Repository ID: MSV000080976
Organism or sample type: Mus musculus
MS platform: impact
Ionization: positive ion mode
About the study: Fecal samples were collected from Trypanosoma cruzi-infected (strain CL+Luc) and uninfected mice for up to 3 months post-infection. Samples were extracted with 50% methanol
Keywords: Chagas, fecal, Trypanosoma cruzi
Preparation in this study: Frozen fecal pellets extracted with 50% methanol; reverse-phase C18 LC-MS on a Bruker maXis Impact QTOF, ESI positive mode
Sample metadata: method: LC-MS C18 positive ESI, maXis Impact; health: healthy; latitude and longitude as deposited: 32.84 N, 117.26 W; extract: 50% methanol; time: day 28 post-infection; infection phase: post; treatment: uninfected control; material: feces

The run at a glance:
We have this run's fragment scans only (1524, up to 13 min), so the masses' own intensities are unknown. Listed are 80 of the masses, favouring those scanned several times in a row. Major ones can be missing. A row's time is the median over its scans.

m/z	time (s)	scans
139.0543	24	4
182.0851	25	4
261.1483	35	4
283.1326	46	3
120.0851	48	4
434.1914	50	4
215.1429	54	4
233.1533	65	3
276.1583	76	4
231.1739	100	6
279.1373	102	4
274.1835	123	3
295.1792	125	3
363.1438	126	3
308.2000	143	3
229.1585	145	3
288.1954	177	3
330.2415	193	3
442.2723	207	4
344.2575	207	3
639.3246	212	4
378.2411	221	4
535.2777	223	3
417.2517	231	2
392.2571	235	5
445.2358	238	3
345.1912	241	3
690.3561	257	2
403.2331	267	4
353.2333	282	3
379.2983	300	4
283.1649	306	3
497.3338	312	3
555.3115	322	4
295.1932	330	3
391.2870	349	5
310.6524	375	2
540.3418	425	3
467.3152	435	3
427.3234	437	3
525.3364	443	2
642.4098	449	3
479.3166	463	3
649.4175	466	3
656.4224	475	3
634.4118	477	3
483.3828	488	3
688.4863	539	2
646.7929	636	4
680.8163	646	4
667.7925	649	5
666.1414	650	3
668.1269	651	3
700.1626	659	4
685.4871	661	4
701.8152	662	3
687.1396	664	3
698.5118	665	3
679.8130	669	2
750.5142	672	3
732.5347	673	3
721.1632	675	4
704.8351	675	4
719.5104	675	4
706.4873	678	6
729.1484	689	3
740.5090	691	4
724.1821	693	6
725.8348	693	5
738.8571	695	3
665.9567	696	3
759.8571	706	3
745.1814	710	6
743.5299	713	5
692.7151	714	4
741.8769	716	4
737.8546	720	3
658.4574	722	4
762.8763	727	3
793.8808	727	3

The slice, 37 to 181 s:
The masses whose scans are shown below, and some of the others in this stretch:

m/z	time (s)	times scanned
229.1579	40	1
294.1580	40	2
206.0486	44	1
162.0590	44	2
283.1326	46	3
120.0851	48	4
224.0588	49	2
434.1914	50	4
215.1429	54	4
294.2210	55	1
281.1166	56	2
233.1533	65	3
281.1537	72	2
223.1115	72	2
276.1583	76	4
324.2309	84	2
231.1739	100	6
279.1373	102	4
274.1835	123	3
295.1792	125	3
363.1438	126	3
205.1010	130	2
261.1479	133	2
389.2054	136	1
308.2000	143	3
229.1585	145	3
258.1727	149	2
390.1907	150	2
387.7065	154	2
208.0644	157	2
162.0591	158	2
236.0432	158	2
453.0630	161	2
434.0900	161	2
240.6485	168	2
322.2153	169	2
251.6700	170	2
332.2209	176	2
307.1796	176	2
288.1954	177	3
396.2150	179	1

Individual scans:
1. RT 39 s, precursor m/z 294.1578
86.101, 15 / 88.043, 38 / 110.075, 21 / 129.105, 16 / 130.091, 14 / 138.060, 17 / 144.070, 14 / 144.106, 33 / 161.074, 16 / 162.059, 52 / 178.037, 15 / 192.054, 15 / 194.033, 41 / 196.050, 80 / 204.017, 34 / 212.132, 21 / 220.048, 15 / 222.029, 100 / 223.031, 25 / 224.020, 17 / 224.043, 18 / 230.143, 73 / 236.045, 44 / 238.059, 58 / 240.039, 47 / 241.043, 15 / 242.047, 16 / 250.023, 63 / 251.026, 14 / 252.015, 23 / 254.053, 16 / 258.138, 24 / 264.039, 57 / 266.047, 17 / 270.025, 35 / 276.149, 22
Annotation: Probably not a sample metabolite as such: calcium adduct ion, CaC9H26N4O4+. Estimated probability 0.56.

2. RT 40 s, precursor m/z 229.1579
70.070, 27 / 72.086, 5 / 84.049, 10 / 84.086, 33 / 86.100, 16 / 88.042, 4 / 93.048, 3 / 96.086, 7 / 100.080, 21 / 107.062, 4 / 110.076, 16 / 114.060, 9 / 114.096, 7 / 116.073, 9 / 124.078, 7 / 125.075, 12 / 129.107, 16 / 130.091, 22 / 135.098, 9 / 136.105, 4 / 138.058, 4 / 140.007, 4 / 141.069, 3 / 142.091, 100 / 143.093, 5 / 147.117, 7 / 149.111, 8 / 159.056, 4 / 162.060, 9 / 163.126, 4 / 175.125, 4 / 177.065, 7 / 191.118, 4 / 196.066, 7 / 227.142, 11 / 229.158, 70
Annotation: Best ion formula, uncertain: C11H21N2O3+. A better scan would help confirm this. Much of the strong signal is not assigned to this ion.

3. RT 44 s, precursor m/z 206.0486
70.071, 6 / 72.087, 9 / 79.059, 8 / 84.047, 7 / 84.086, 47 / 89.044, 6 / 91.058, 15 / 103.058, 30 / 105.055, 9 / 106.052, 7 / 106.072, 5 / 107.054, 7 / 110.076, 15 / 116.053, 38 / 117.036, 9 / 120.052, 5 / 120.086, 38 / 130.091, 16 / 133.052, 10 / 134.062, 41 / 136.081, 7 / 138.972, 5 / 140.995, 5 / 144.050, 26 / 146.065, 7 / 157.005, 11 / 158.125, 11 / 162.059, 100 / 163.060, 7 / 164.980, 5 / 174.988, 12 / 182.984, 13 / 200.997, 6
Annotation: Best ion formula, uncertain: C7H12NO4S+. A better scan would help confirm this. Estimated probability 0.73.
Fragment ions:
- 162.059 C6H12NO2S+
- 144.050 C6H10NOS+
- 133.052 C5H9O4+
- 117.036 C5H9OS+
- 116.053 C5H10NS+
- 107.054 C4H11OS+
- 106.052 C3H8NO3+
- 105.055 C4H9O3+
- 103.058 C5H11S+
- 91.058 C4H11S+
- 89.044 C4H9S+

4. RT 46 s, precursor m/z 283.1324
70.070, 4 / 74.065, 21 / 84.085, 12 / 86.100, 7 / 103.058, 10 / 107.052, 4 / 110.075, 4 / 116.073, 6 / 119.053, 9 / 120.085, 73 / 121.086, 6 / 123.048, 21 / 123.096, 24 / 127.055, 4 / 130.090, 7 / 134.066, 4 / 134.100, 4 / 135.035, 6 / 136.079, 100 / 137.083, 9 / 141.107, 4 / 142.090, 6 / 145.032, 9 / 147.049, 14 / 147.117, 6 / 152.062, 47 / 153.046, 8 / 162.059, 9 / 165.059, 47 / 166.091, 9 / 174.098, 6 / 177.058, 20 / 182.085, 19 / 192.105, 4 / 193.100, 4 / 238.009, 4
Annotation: Best ion formula, uncertain: C13H19N2O5+. Much of the strong signal is not assigned to this ion.

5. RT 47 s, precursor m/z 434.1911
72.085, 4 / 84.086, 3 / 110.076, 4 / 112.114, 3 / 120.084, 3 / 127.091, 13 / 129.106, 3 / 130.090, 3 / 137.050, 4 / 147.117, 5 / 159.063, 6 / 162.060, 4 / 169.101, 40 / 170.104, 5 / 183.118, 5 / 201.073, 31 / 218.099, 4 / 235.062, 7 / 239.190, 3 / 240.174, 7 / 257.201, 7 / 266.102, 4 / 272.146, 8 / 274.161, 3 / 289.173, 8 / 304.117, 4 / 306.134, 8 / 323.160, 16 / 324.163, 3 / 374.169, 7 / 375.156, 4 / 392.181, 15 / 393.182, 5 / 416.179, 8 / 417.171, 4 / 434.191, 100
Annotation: Ion C17H32N5O4S2+, likely [M+H]+ of C17H31N5O4S2; structure open. A better scan would help confirm this. Estimated probability 0.81.
Fragment ions:
- 434.191 C17H32N5O4S2+ (precursor)
- 416.179 C17H30N5O3S2+
- 392.181 C15H30N5O3S2+
- 375.156 C15H27N4O3S2+
- 374.169 C15H28N5O2S2+
- 323.160 C12H27N4O2S2+
- 306.134 C12H24N3O2S2+
- 304.117 C12H22N3O2S2+
- 289.173 C12H25N4O2S+
- 274.161 C12H24N3O2S+
- 272.146 C12H22N3O2S+
- 266.102 C9H20N3O2S2+
- 183.118 C14H15+
- 169.101 C13H13+
- 162.060 C6H12NO2S+
- 147.117 C11H15+
- 120.084 C5H14NS+
- 112.114 C7H14N+

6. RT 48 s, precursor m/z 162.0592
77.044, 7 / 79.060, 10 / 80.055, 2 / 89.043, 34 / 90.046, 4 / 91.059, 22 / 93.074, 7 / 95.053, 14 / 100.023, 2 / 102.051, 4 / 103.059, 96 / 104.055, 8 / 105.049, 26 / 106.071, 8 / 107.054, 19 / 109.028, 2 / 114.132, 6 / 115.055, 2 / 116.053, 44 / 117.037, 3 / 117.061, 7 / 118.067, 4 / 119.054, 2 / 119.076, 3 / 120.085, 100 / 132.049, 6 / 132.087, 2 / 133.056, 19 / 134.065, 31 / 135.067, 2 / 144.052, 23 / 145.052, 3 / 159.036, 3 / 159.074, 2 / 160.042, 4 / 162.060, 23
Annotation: Ion C6H12NO2S+, likely [M+H]+ of C6H11NO2S; structure open. A better scan would help confirm this. Estimated probability 0.75.
Fragment ions:
- 162.060 C6H12NO2S+ (precursor)
- 134.065 C5H12NOS+
- 132.049 C5H10NOS+
- 116.053 C5H10NS+
- 107.054 C4H11OS+
- 104.055 C4H10NS+
- 103.059 C5H11S+
- 91.059 C4H11S+
- 89.043 C4H9S+

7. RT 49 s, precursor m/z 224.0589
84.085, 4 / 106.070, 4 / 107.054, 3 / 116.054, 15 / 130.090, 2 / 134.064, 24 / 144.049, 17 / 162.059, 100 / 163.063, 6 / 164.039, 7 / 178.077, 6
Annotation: Best ion formula, uncertain: C7H14NO5S+. This ion alone may not settle the call. Estimated probability 0.61.
Fragment ions:
- 164.039 C5H10NO3S+
- 162.059 C6H12NO2S+
- 144.049 C6H10NOS+
- 134.064 C5H12NOS+
- 116.054 C5H10NS+

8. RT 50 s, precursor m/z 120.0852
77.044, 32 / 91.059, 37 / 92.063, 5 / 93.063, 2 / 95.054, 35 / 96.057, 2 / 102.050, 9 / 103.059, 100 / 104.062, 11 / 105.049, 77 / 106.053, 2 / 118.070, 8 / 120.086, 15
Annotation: Best ion formula, uncertain: C5H14NS+. The call may need more than this one scan. Estimated probability 0.72.
Fragment ions:
- 120.086 C5H14NS+ (precursor)
- 103.059 C5H11S+
- 91.059 C4H11S+
- 77.044 C3H9S+

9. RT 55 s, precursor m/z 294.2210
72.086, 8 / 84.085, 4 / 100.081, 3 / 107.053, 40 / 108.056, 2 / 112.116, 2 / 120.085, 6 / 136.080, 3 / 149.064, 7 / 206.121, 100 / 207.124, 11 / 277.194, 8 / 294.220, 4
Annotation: Best ion formula, uncertain: C16H28N3O2+. A better scan would help confirm this. Much of the strong signal is not assigned to this ion.

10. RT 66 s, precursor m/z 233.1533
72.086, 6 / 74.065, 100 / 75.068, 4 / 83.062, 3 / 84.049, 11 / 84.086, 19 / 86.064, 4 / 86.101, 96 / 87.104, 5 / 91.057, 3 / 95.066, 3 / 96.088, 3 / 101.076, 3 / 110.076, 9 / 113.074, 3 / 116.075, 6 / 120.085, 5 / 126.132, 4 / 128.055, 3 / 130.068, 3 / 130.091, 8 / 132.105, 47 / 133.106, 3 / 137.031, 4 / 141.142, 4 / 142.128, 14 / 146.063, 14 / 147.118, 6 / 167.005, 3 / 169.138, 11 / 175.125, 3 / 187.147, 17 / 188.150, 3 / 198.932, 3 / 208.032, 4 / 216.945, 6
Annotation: Losses from the precursor: CH2O2 to 187.147, CH2O2 + H2O to 169.138.

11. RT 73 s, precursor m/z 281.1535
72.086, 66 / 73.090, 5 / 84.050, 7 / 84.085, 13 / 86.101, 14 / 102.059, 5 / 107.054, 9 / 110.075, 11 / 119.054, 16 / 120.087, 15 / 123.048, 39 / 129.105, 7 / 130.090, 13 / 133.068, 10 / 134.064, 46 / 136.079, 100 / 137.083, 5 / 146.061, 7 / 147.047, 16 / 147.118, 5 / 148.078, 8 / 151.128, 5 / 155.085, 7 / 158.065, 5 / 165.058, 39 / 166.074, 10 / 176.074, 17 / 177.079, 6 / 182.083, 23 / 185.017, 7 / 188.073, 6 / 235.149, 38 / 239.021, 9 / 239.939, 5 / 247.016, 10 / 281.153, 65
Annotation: Best ion formula, uncertain: C14H21N2O4+. Much of the strong signal is not assigned to this ion.

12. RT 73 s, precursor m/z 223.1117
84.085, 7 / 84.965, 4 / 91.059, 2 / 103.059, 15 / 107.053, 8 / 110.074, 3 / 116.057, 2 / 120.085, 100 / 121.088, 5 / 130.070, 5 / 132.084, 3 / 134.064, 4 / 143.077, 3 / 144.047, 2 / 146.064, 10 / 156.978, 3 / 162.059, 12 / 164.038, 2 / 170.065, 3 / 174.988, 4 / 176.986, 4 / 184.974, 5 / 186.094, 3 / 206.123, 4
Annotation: Ranked ion formulas (unconfirmed): C8H19N2O3S+ 0.18.

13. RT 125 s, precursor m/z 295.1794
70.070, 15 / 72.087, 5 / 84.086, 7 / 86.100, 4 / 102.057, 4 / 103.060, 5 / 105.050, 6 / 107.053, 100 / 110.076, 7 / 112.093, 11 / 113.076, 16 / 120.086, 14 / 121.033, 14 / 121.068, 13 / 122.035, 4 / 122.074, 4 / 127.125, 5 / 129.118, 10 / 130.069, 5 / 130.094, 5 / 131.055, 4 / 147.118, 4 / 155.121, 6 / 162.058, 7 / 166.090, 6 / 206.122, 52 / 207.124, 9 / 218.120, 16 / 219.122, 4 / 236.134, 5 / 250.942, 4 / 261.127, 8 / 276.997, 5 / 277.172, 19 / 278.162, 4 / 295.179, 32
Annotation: Ranked ion formulas (unconfirmed): C11H27N4O3S+ 0.19.

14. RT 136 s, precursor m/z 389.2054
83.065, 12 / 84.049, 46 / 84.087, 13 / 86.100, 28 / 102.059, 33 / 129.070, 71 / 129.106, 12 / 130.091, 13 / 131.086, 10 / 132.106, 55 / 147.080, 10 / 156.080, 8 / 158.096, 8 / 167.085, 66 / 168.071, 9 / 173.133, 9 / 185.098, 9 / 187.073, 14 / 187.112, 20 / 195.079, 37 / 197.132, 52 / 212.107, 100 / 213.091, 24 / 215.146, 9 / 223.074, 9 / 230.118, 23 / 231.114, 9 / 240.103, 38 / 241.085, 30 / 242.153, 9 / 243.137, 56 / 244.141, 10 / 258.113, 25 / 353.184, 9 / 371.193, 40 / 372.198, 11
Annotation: Tentatively Glu-Gln-Leu, CC(C)CC(NC(=O)C(CCC(N)=O)NC(=O)C(N)CCC(=O)O)C(=O)O or a related isomer (C16H28N4O7, [M+H]+). Estimated probability 0.51.
Possible structures for C16H28N4O7 [M+H]+ (probability):
- Glu-Gln-Leu, CC(C)CC(NC(=O)C(CCC(N)=O)NC(=O)C(N)CCC(=O)O)C(=O)O (0.24)
- Glu-Gln-Ile, CCC(C)C(NC(=O)C(CCC(N)=O)NC(=O)C(N)CCC(=O)O)C(=O)O (0.06)
- Gln-Glu-Leu, CC(C)CC(NC(=O)C(CCC(=O)O)NC(=O)C(N)CCC(N)=O)C(=O)O (0.03)
- other (0.67)
Fragment ions:
- 371.193 C16H27N4O6+
- 353.184 C16H25N4O5+
- 243.137 C11H19N2O4+
- 241.085 C10H13N2O5+
- 240.103 C15H14NO2+
- 231.114 C13H15N2O2+
- 230.118 C14H16NO2+
- 213.091 C14H13O2+
- 195.079 C9H11N2O3+
- 187.112 C13H15O+
- 187.073 C7H11N2O4+
- 185.098 C13H13O+
- 173.133 C13H17+
- 167.085 C13H11+
- 131.086 C10H11+
- 129.070 C10H9+

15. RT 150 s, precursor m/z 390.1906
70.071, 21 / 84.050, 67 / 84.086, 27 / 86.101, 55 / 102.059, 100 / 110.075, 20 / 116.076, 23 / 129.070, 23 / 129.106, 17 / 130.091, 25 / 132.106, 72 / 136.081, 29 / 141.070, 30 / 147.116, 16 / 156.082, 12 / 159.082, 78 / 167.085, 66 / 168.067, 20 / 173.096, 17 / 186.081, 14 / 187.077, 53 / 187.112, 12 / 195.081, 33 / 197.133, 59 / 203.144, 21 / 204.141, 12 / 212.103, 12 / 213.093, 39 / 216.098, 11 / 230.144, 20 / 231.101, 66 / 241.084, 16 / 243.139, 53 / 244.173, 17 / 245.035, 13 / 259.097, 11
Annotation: Composition C16H28N3O8+; not identified further. Estimated probability 1.00.
Fragment ions:
- 259.097 C15H15O4+
- 241.084 C10H13N2O5+
- 231.101 C14H15O3+
- 216.098 C8H14N3O4+
- 213.093 C14H13O2+
- 212.103 C9H14N3O3+
- 204.141 C13H18NO+
- 203.144 C14H19O+
- 197.133 C15H17+
- 195.081 C14H11O+
- 187.112 C13H15O+
- 187.077 C12H11O2+
- 173.096 C12H13O+
- 168.067 C8H10NO3+
- 167.085 C13H11+
- 159.082 C11H11O+
- 156.082 C11H10N+
- 141.070 C11H9+
- 129.070 C10H9+

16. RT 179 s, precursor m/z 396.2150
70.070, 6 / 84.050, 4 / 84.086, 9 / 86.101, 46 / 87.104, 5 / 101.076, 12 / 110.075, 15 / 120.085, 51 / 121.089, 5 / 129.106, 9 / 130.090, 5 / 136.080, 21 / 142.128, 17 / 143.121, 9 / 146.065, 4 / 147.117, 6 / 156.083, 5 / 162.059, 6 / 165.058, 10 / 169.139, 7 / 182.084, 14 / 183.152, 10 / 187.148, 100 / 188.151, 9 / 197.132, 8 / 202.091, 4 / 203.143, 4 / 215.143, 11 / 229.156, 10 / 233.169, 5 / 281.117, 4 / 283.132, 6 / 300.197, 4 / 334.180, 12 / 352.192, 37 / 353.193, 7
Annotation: Ion C19H30N3O6+, likely [M+H]+ of C19H29N3O6; structure open. Estimated probability 0.99.
Possible structures for C19H29N3O6 [M+H]+ (probability):
- Thr-Ile-Tyr, CCC(C)C(NC(=O)C(N)C(C)O)C(=O)NC(Cc1ccc(O)cc1)C(=O)O (0.07)
- Leu-Thr-Tyr, CC(C)CC(N)C(=O)NC(C(=O)NC(Cc1ccc(O)cc1)C(=O)O)C(C)O (0.03)
- other (0.90)
Fragment ions:
- 352.192 C17H26N3O5+
- 334.180 C17H24N3O4+
- 229.156 C11H21N2O3+
- 215.143 C15H19O+
- 197.132 C15H17+
- 187.148 C14H19+
- 183.152 C10H19N2O+
- 156.083 C11H10N+
- 147.117 C11H15+

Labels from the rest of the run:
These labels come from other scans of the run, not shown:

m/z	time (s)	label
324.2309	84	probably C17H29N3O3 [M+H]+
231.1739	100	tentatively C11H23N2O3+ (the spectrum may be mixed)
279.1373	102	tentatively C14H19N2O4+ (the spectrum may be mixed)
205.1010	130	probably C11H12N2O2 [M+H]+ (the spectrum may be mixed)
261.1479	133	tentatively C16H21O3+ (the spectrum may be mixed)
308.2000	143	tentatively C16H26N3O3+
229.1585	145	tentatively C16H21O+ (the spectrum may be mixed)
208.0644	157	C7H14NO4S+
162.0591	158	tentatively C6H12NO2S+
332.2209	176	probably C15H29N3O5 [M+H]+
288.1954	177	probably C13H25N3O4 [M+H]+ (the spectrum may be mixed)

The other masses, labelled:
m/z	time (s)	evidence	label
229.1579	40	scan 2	tentatively C11H21N2O3+ (the spectrum may be mixed)
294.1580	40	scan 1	probably a calcium adduct ion
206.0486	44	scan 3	tentatively C7H12NO4S+
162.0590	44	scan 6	probably C6H11NO2S [M+H]+
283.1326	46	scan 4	tentatively C13H19N2O5+ (the spectrum may be mixed)
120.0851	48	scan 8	tentatively C5H14NS+
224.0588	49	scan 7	tentatively C7H14NO5S+
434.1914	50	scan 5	probably C17H31N5O4S2 [M+H]+
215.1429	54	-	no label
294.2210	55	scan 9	tentatively C16H28N3O2+ (the spectrum may be mixed)
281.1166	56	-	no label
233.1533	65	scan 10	no label
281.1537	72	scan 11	tentatively C14H21N2O4+ (the spectrum may be mixed)
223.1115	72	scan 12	no label
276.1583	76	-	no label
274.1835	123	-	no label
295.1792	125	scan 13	no label
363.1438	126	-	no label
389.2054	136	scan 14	tentatively Glu-Gln-Leu or an isomer, C16H28N4O7 [M+H]+
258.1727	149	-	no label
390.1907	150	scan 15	C16H28N3O8+
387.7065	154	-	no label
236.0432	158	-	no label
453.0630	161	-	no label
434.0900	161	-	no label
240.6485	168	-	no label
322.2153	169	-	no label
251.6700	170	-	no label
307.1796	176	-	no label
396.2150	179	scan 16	probably C19H29N3O6 [M+H]+